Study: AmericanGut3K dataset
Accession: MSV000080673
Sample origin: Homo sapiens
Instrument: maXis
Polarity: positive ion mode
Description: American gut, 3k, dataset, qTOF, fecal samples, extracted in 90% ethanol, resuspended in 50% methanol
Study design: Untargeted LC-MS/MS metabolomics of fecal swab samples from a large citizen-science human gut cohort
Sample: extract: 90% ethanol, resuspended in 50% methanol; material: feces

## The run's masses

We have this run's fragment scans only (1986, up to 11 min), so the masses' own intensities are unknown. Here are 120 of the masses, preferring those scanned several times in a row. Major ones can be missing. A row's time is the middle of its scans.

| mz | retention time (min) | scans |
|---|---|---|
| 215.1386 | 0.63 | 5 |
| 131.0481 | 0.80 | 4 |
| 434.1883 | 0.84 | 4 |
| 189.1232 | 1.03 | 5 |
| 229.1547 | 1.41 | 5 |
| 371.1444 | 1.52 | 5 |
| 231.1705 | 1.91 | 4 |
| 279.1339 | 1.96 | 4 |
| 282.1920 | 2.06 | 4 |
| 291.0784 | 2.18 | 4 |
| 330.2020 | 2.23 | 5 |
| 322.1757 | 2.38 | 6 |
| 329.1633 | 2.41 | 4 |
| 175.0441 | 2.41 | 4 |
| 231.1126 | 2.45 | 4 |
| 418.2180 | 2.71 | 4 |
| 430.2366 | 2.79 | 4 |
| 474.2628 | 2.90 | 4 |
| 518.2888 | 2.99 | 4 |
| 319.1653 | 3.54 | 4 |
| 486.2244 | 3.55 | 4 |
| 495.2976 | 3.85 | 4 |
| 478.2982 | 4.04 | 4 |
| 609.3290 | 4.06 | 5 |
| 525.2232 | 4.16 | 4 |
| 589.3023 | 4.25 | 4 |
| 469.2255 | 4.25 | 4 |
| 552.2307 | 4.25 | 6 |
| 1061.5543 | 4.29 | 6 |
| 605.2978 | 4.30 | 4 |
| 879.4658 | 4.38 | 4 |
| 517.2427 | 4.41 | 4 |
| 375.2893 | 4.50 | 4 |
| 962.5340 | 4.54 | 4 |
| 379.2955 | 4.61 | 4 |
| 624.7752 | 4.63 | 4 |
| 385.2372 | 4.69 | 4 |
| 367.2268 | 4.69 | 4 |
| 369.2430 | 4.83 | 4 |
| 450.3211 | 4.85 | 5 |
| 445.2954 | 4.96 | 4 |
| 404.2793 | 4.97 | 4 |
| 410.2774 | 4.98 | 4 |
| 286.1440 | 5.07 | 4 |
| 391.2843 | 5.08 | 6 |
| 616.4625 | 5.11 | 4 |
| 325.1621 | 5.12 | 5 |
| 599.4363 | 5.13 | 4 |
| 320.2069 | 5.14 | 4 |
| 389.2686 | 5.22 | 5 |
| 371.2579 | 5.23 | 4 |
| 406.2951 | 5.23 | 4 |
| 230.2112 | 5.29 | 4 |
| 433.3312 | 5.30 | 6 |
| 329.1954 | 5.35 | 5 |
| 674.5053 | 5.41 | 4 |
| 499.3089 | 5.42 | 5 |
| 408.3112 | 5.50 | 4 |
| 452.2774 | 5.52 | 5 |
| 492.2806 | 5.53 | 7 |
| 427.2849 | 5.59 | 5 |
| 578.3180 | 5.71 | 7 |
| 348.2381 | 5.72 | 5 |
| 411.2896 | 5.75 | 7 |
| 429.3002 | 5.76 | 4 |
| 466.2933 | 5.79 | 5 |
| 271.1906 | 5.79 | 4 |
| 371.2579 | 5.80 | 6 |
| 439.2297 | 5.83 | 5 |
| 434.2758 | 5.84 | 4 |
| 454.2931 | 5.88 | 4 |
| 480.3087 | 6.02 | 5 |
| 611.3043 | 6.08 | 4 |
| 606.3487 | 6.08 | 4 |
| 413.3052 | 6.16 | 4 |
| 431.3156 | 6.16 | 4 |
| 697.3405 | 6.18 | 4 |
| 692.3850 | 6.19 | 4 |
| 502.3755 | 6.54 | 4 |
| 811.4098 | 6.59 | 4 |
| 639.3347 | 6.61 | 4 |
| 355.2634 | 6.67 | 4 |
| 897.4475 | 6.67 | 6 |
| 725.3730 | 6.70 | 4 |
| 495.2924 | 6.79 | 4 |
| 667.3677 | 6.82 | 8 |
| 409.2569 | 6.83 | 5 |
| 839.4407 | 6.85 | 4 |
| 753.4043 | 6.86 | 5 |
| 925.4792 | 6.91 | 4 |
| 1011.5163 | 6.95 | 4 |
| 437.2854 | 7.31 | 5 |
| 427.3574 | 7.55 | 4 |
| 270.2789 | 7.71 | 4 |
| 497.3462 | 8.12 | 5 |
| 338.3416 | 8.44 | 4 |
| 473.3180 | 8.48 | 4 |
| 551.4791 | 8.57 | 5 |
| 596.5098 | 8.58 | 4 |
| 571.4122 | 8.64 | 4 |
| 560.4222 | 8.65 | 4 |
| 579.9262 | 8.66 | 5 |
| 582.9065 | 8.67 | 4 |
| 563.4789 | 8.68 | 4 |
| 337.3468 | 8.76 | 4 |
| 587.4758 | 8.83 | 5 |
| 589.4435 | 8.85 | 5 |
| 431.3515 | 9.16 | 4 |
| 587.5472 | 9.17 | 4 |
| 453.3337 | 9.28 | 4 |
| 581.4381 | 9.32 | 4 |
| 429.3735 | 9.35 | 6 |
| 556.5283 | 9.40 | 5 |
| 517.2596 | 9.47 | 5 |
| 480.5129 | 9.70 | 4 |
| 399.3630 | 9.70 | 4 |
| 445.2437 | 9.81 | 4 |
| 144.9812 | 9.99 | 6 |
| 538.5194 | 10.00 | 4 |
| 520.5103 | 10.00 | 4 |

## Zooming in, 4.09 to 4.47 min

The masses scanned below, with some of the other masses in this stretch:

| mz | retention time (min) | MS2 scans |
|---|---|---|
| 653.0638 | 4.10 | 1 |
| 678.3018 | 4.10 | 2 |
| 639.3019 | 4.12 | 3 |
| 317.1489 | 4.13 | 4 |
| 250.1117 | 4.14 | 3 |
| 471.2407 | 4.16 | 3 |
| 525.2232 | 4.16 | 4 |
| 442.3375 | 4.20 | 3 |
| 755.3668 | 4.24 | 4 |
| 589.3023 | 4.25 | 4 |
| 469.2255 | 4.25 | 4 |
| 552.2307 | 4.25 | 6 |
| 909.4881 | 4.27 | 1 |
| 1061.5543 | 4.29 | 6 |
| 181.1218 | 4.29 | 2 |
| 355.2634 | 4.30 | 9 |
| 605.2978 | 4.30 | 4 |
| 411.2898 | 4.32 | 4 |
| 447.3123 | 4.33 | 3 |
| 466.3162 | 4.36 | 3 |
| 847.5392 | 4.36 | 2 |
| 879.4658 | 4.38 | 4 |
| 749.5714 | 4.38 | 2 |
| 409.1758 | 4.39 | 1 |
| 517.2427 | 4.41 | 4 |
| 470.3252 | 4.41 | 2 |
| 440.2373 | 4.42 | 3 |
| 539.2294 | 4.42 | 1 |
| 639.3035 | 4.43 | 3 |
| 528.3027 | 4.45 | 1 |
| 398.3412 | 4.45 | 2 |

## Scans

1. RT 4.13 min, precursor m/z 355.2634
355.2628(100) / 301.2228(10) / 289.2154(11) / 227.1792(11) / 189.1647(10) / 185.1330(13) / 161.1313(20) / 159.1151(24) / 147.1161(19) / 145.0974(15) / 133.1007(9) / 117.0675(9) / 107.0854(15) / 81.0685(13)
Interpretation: Composition C24H35O2+; not identified further. A better scan would help confirm this.

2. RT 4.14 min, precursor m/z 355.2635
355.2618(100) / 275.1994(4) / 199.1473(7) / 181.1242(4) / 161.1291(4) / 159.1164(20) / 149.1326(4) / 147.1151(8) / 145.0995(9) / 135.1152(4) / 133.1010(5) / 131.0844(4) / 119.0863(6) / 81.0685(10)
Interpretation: Composition C24H35O2+; not identified further. A better scan would help confirm this.

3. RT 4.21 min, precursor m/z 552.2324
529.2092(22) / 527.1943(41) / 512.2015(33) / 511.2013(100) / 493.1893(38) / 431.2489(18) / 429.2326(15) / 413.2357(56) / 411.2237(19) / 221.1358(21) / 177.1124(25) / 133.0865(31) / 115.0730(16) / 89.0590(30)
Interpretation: Low-mass fragments fit 133.0865 C6H13O3+, 89.0590 C4H9O2+. Commonly read as 133.0865 (polyethylene glycol unit), 89.0590 (polyethylene glycol unit), though other structures fit.

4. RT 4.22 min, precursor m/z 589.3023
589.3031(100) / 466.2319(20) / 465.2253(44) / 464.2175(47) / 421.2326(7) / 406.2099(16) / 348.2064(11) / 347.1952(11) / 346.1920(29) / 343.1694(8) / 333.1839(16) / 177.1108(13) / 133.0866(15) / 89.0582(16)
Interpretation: C33H41N4O6+; most likely C33H40N4O6 as [M+H]+. No structure assigned. Estimated probability 0.73. Class: Tetrapyrroles and derivatives.
Assigned peaks: 589.3031 = C33H41N4O6+ precursor; 466.2319 = C26H32N3O5+; 465.2253 = C28H33O6+; 464.2175 = C26H30N3O5+; 421.2326 = C22H33N2O6+; 406.2099 = C24H28N3O3+; 348.2064 = C22H26N3O+; 343.1694 = C24H23O2+; 333.1839 = C23H25O2+
Structure candidates for C33H40N4O6 [M+H]+, most likely first: 10% CC=C1C(=CC2=NC(=Cc3[nH]c(CC4NC(=O)C(CC)=C4C)c(C)c3CCC(=O)O)C(CCC(=O)O)=C2C)NC(=O)C1C (in silico); 90% not listed

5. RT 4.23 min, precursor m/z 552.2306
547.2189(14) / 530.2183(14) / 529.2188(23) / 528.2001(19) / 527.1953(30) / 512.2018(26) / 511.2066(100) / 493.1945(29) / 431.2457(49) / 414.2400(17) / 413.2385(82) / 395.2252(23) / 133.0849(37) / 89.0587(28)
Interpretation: Low-mass fragments fit 89.0587 C4H9O2+. Commonly read as 89.0587 (polyethylene glycol unit), though other structures fit.

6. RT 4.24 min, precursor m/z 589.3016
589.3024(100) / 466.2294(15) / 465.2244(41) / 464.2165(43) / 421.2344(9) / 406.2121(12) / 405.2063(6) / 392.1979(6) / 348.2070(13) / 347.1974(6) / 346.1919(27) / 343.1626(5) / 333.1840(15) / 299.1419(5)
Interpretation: C33H41N4O6+; most likely C33H40N4O6 as [M+H]+. No structure assigned. Estimated probability 0.85. Class: Tetrapyrroles and derivatives.
Assigned peaks: 589.3024 = C33H41N4O6+ precursor; 465.2244 = C28H33O6+; 464.2165 = C26H30N3O5+; 406.2121 = C24H28N3O3+; 405.2063 = C26H29O4+; 348.2070 = C22H26N3O+; 346.1919 = C22H24N3O+; 333.1840 = C23H25O2+; 299.1419 = C22H19O+
Structure candidates for C33H40N4O6 [M+H]+, most likely first: 13% CC=C1C(=CC2=NC(=Cc3[nH]c(CC4NC(=O)C(CC)=C4C)c(C)c3CCC(=O)O)C(CCC(=O)O)=C2C)NC(=O)C1C (in silico); 87% not listed

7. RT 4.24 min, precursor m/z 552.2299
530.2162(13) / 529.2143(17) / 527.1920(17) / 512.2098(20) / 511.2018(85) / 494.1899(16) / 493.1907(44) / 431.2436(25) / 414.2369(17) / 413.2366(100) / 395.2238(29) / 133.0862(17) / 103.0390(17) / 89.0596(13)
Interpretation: Low-mass fragments fit 133.0862 C6H13O3+, 103.0390 C4H7O3+, 89.0596 C4H9O2+. Commonly read as 133.0862 (polyethylene glycol unit), though other structures fit.

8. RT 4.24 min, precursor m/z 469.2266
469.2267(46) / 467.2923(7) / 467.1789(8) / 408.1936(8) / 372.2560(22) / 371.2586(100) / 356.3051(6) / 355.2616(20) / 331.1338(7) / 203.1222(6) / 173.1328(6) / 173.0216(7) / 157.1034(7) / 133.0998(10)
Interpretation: Low-mass fragments fit 173.1328 C13H17+.

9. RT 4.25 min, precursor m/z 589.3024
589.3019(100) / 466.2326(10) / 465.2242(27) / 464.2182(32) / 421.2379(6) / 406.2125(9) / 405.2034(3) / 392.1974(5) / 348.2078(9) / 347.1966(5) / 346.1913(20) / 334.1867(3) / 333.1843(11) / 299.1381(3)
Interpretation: C33H41N4O6+; most likely C33H40N4O6 as [M+H]+. No structure assigned. Estimated probability 0.83. Class: Tetrapyrroles and derivatives.
Assigned peaks: 589.3019 = C33H41N4O6+ precursor; 466.2326 = C26H32N3O5+; 465.2242 = C28H33O6+; 406.2125 = C24H28N3O3+; 346.1913 = C22H24N3O+; 333.1843 = C23H25O2+; 299.1381 = C17H19N2O3+
Structure candidates for C33H40N4O6 [M+H]+, most likely first: 10% CC=C1C(=CC2=NC(=Cc3[nH]c(CC4NC(=O)C(CC)=C4C)c(C)c3CCC(=O)O)C(CCC(=O)O)=C2C)NC(=O)C1C (in silico); 90% not listed

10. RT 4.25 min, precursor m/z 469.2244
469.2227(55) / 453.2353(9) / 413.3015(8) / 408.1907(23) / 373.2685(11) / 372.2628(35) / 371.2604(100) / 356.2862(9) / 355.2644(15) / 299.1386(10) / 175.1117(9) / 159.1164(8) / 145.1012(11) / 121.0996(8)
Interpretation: Low-mass fragments fit 159.1164 C12H15+, 145.1012 C11H13+.

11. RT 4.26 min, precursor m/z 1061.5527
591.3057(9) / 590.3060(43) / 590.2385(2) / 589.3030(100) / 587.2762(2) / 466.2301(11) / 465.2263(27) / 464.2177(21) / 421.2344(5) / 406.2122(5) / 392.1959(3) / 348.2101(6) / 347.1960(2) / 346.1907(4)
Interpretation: Tentative composition C52H87N2O16S2+. What was isolated is the M+2 isotope of that ion. Estimated probability 0.54.

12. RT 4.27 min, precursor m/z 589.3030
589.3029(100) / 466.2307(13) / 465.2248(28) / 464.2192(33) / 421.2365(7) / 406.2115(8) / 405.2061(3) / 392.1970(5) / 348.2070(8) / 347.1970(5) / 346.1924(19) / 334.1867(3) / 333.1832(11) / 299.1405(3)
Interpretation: C33H41N4O6+; most likely C33H40N4O6 as [M+H]+. No structure assigned. Estimated probability 0.86. Class: Tetrapyrroles and derivatives.
Assigned peaks: 589.3029 = C33H41N4O6+ precursor; 465.2248 = C28H33O6+; 406.2115 = C24H28N3O3+; 405.2061 = C26H29O4+; 392.1970 = C23H26N3O3+; 348.2070 = C22H26N3O+; 333.1832 = C23H25O2+
Structure candidates for C33H40N4O6 [M+H]+, most likely first: 13% CC=C1C(=CC2=NC(=Cc3[nH]c(CC4NC(=O)C(CC)=C4C)c(C)c3CCC(=O)O)C(CCC(=O)O)=C2C)NC(=O)C1C (in silico); 87% not listed

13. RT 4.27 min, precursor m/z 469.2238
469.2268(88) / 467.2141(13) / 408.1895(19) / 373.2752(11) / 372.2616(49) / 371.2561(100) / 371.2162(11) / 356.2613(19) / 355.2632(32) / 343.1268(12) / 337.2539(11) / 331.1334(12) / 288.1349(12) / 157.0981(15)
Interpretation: No annotation.

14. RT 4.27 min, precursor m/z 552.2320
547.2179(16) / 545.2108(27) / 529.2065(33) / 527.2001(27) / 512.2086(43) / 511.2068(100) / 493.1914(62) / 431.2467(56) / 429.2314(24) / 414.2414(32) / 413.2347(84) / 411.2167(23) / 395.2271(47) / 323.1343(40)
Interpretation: Not annotated.

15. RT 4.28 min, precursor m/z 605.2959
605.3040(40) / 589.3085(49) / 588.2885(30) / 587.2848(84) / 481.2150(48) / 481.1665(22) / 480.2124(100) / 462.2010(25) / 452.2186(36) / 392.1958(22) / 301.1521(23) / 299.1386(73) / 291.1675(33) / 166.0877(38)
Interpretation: C33H41N4O7+; most likely C33H40N4O7 as [M+H]+. No structure assigned. Estimated probability 0.93. Class: Tetrapyrroles and derivatives.
Assigned peaks: 587.2848 = C33H39N4O6+ loss of H2O; 480.2124 = C26H30N3O6+; 462.2010 = C26H28N3O5+; 392.1958 = C23H26N3O3+; 299.1386 = C17H19N2O3+

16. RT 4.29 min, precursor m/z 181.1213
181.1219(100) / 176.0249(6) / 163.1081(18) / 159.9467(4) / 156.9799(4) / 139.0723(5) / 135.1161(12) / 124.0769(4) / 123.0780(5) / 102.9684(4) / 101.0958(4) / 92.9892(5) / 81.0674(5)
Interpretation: C11H17O2+; most likely C11H16O2 as [M+H]+. No structure assigned.

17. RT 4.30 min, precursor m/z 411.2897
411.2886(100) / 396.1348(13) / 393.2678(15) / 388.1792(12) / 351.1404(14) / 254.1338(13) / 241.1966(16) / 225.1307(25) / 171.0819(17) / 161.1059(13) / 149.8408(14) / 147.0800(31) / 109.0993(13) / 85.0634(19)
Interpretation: Tentative composition C27H39O3+. A better scan would help confirm this. Much of the strong signal is not assigned to this ion.

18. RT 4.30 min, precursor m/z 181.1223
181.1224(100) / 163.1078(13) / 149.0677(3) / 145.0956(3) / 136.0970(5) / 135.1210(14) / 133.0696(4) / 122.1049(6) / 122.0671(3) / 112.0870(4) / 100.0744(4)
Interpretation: Composition C11H17O2+; not identified further.

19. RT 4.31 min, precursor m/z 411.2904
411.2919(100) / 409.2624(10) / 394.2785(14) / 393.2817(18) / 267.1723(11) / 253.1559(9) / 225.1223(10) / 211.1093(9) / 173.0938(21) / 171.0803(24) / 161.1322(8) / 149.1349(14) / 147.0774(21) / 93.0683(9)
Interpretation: Low-mass fragments fit 161.1322 C12H17+.

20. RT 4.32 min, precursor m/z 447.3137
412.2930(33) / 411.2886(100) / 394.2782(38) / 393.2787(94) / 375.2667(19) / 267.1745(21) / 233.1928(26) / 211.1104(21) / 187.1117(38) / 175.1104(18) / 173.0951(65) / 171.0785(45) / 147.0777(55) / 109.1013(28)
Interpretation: Tentative composition C27H43O5+. A better scan would help confirm this. Estimated probability 0.71.
Assigned peaks: 411.2886 = C27H39O3+ loss of 2 H2O; 393.2787 = C27H37O2+ loss of 3 H2O; 375.2667 = C27H35O+; 211.1104 = C15H15O+; 187.1117 = C13H15O+; 175.1104 = C12H15O+; 173.0951 = C12H13O+; 109.1013 = C8H13+
Structure candidates for C27H42O5 [M+H]+, most likely first: 19% 3-Dehydro-2-deoxyecdysone, CC(C(O)CCC(C)(C)O)C1CCC2(O)C3=CC(=O)C4CC(=O)CCC4(C)C3CCC12C; 81% not listed

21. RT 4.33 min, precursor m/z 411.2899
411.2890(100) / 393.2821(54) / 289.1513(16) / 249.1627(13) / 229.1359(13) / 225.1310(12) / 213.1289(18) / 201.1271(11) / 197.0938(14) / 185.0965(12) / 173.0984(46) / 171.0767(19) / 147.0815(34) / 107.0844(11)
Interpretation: Tentative composition C27H39O3+. A better scan would help confirm this.

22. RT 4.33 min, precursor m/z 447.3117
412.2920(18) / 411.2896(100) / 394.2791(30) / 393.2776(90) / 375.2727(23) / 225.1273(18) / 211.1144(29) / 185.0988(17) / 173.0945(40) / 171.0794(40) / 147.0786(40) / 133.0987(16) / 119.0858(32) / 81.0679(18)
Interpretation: Composition C27H43O5+; not identified further.

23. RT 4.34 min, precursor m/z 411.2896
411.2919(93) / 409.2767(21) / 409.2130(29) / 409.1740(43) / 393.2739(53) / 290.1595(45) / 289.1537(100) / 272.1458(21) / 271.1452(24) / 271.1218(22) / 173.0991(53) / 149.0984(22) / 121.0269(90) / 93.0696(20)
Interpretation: Low-mass fragments fit 93.0696 C7H9+.

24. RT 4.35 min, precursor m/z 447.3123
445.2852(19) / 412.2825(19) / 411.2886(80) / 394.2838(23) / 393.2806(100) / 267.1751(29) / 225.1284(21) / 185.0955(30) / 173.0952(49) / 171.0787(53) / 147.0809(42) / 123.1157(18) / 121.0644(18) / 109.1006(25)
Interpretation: Tentative composition C27H43O5+. A better scan would help confirm this.

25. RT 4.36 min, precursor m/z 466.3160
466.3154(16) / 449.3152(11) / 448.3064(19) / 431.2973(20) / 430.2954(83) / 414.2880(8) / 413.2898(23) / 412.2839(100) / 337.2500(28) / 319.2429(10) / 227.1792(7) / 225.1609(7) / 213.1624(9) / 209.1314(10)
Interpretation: C26H43NO6, [M+H]+: glycocholic acid or an isomer (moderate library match). CC(CCC(=O)NCC(=O)O)C1CCC2C3C(O)CC4CC(O)CCC4(C)C3CC(O)C12C. (Lipids and lipid-like molecules / Steroids and steroid derivatives).
Assigned peaks: 466.3154 = C26H44NO6+ precursor; 449.3152 = C26H43NO5+•; 448.3064 = C26H42NO5+ loss of H2O; 430.2954 = C26H40NO4+ loss of 2 H2O; 412.2839 = C26H38NO3+ loss of 3 H2O; 337.2500 = C24H33O+; 319.2429 = C24H31+; 227.1792 = C17H23+; 213.1624 = C16H21+; 209.1314 = C16H17+

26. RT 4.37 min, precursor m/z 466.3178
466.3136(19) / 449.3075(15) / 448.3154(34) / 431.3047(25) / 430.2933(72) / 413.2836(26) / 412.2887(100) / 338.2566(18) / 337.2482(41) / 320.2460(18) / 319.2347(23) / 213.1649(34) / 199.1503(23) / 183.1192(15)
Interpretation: Composition C26H44NO6+; not identified further.

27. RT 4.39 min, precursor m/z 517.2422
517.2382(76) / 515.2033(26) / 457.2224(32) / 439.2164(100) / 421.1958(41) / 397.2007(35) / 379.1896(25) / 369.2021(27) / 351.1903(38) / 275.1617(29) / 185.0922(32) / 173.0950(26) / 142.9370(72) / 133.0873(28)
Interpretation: Precursor loses C2H4O2 to 457.2224.

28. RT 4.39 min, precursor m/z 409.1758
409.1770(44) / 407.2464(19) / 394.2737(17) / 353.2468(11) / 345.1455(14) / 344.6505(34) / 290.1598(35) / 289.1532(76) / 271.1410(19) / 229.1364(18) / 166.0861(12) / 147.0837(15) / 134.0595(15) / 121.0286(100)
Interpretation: C23H25N2O5+; most likely C23H24N2O5 as [M+H]+. No structure assigned.

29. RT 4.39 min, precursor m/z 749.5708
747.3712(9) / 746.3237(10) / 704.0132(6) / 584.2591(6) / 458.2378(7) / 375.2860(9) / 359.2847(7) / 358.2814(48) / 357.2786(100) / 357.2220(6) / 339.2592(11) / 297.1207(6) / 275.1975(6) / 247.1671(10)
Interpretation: Composition C48H77O6+; not identified further. Estimated probability 0.92.
Assigned peaks: 357.2786 = C24H37O2+; 357.2220 = C26H29O+

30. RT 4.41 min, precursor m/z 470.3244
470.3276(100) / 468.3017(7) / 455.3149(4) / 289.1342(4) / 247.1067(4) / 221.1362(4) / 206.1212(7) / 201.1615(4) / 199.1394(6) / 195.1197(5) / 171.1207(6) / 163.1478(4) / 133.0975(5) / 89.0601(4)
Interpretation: Tentative composition C29H44NO4+. A better scan would help confirm this.

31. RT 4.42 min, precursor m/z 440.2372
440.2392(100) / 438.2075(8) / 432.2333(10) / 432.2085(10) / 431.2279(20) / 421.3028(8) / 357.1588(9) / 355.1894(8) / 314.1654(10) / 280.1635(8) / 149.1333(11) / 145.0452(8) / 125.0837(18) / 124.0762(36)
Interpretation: Low-mass fragments fit 124.0762 C7H10NO+.

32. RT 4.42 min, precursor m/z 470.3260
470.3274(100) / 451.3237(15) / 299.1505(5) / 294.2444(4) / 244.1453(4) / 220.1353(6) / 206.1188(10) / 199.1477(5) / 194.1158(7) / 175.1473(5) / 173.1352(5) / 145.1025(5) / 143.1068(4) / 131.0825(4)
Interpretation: Low-mass fragments fit 143.1068 C8H15O2+.

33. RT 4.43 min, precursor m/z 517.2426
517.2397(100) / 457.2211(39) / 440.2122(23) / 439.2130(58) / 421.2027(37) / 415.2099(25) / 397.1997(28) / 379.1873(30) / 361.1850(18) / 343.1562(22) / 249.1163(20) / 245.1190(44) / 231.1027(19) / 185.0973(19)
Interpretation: C28H37O9+; most likely C28H36O9 as [M+H]+. No structure assigned.

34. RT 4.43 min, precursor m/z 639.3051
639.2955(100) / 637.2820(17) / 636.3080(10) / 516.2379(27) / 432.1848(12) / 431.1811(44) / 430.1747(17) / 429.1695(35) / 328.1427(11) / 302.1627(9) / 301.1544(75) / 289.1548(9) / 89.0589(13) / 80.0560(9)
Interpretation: Low-mass fragments fit 89.0589 C4H9O2+. Commonly read as 89.0589 (polyethylene glycol unit), though other structures fit.

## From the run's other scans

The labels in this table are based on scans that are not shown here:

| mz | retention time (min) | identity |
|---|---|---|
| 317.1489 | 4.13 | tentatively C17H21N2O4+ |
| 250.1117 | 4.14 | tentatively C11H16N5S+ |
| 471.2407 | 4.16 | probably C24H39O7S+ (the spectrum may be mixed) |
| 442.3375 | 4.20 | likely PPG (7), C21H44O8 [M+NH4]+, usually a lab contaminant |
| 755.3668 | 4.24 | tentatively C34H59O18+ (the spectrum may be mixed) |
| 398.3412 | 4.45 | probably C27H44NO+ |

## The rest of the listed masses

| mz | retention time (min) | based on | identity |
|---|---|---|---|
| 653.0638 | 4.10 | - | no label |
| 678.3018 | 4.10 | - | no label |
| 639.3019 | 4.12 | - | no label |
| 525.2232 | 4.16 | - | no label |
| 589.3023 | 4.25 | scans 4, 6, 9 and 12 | probably C33H40N4O6 [M+H]+ |
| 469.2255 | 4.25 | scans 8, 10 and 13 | no label |
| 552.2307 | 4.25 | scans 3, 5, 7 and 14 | no label |
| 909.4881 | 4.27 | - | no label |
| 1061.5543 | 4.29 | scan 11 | perhaps an isotope peak of C52H87N2O16S2+ |
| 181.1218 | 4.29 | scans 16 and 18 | probably C11H16O2 [M+H]+ |
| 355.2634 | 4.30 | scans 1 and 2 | probably C24H35O2+ |
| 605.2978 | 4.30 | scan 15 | probably C33H40N4O7 [M+H]+ |
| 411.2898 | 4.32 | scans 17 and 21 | tentatively C27H39O3+ (the spectrum may be mixed) |
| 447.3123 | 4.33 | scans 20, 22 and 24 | tentatively C27H43O5+ |
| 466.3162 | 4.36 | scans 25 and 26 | tentatively glycocholic acid or an isomer, C26H43NO6 [M+H]+ |
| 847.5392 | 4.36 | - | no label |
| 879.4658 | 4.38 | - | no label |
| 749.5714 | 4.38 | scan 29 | C48H77O6+ |
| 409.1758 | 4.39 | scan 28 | probably C23H24N2O5 [M+H]+ |
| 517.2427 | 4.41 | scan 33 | probably C28H36O9 [M+H]+ |
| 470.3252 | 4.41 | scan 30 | tentatively C29H44NO4+ |
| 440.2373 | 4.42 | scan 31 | no label |
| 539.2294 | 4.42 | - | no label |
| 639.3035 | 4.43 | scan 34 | no label |
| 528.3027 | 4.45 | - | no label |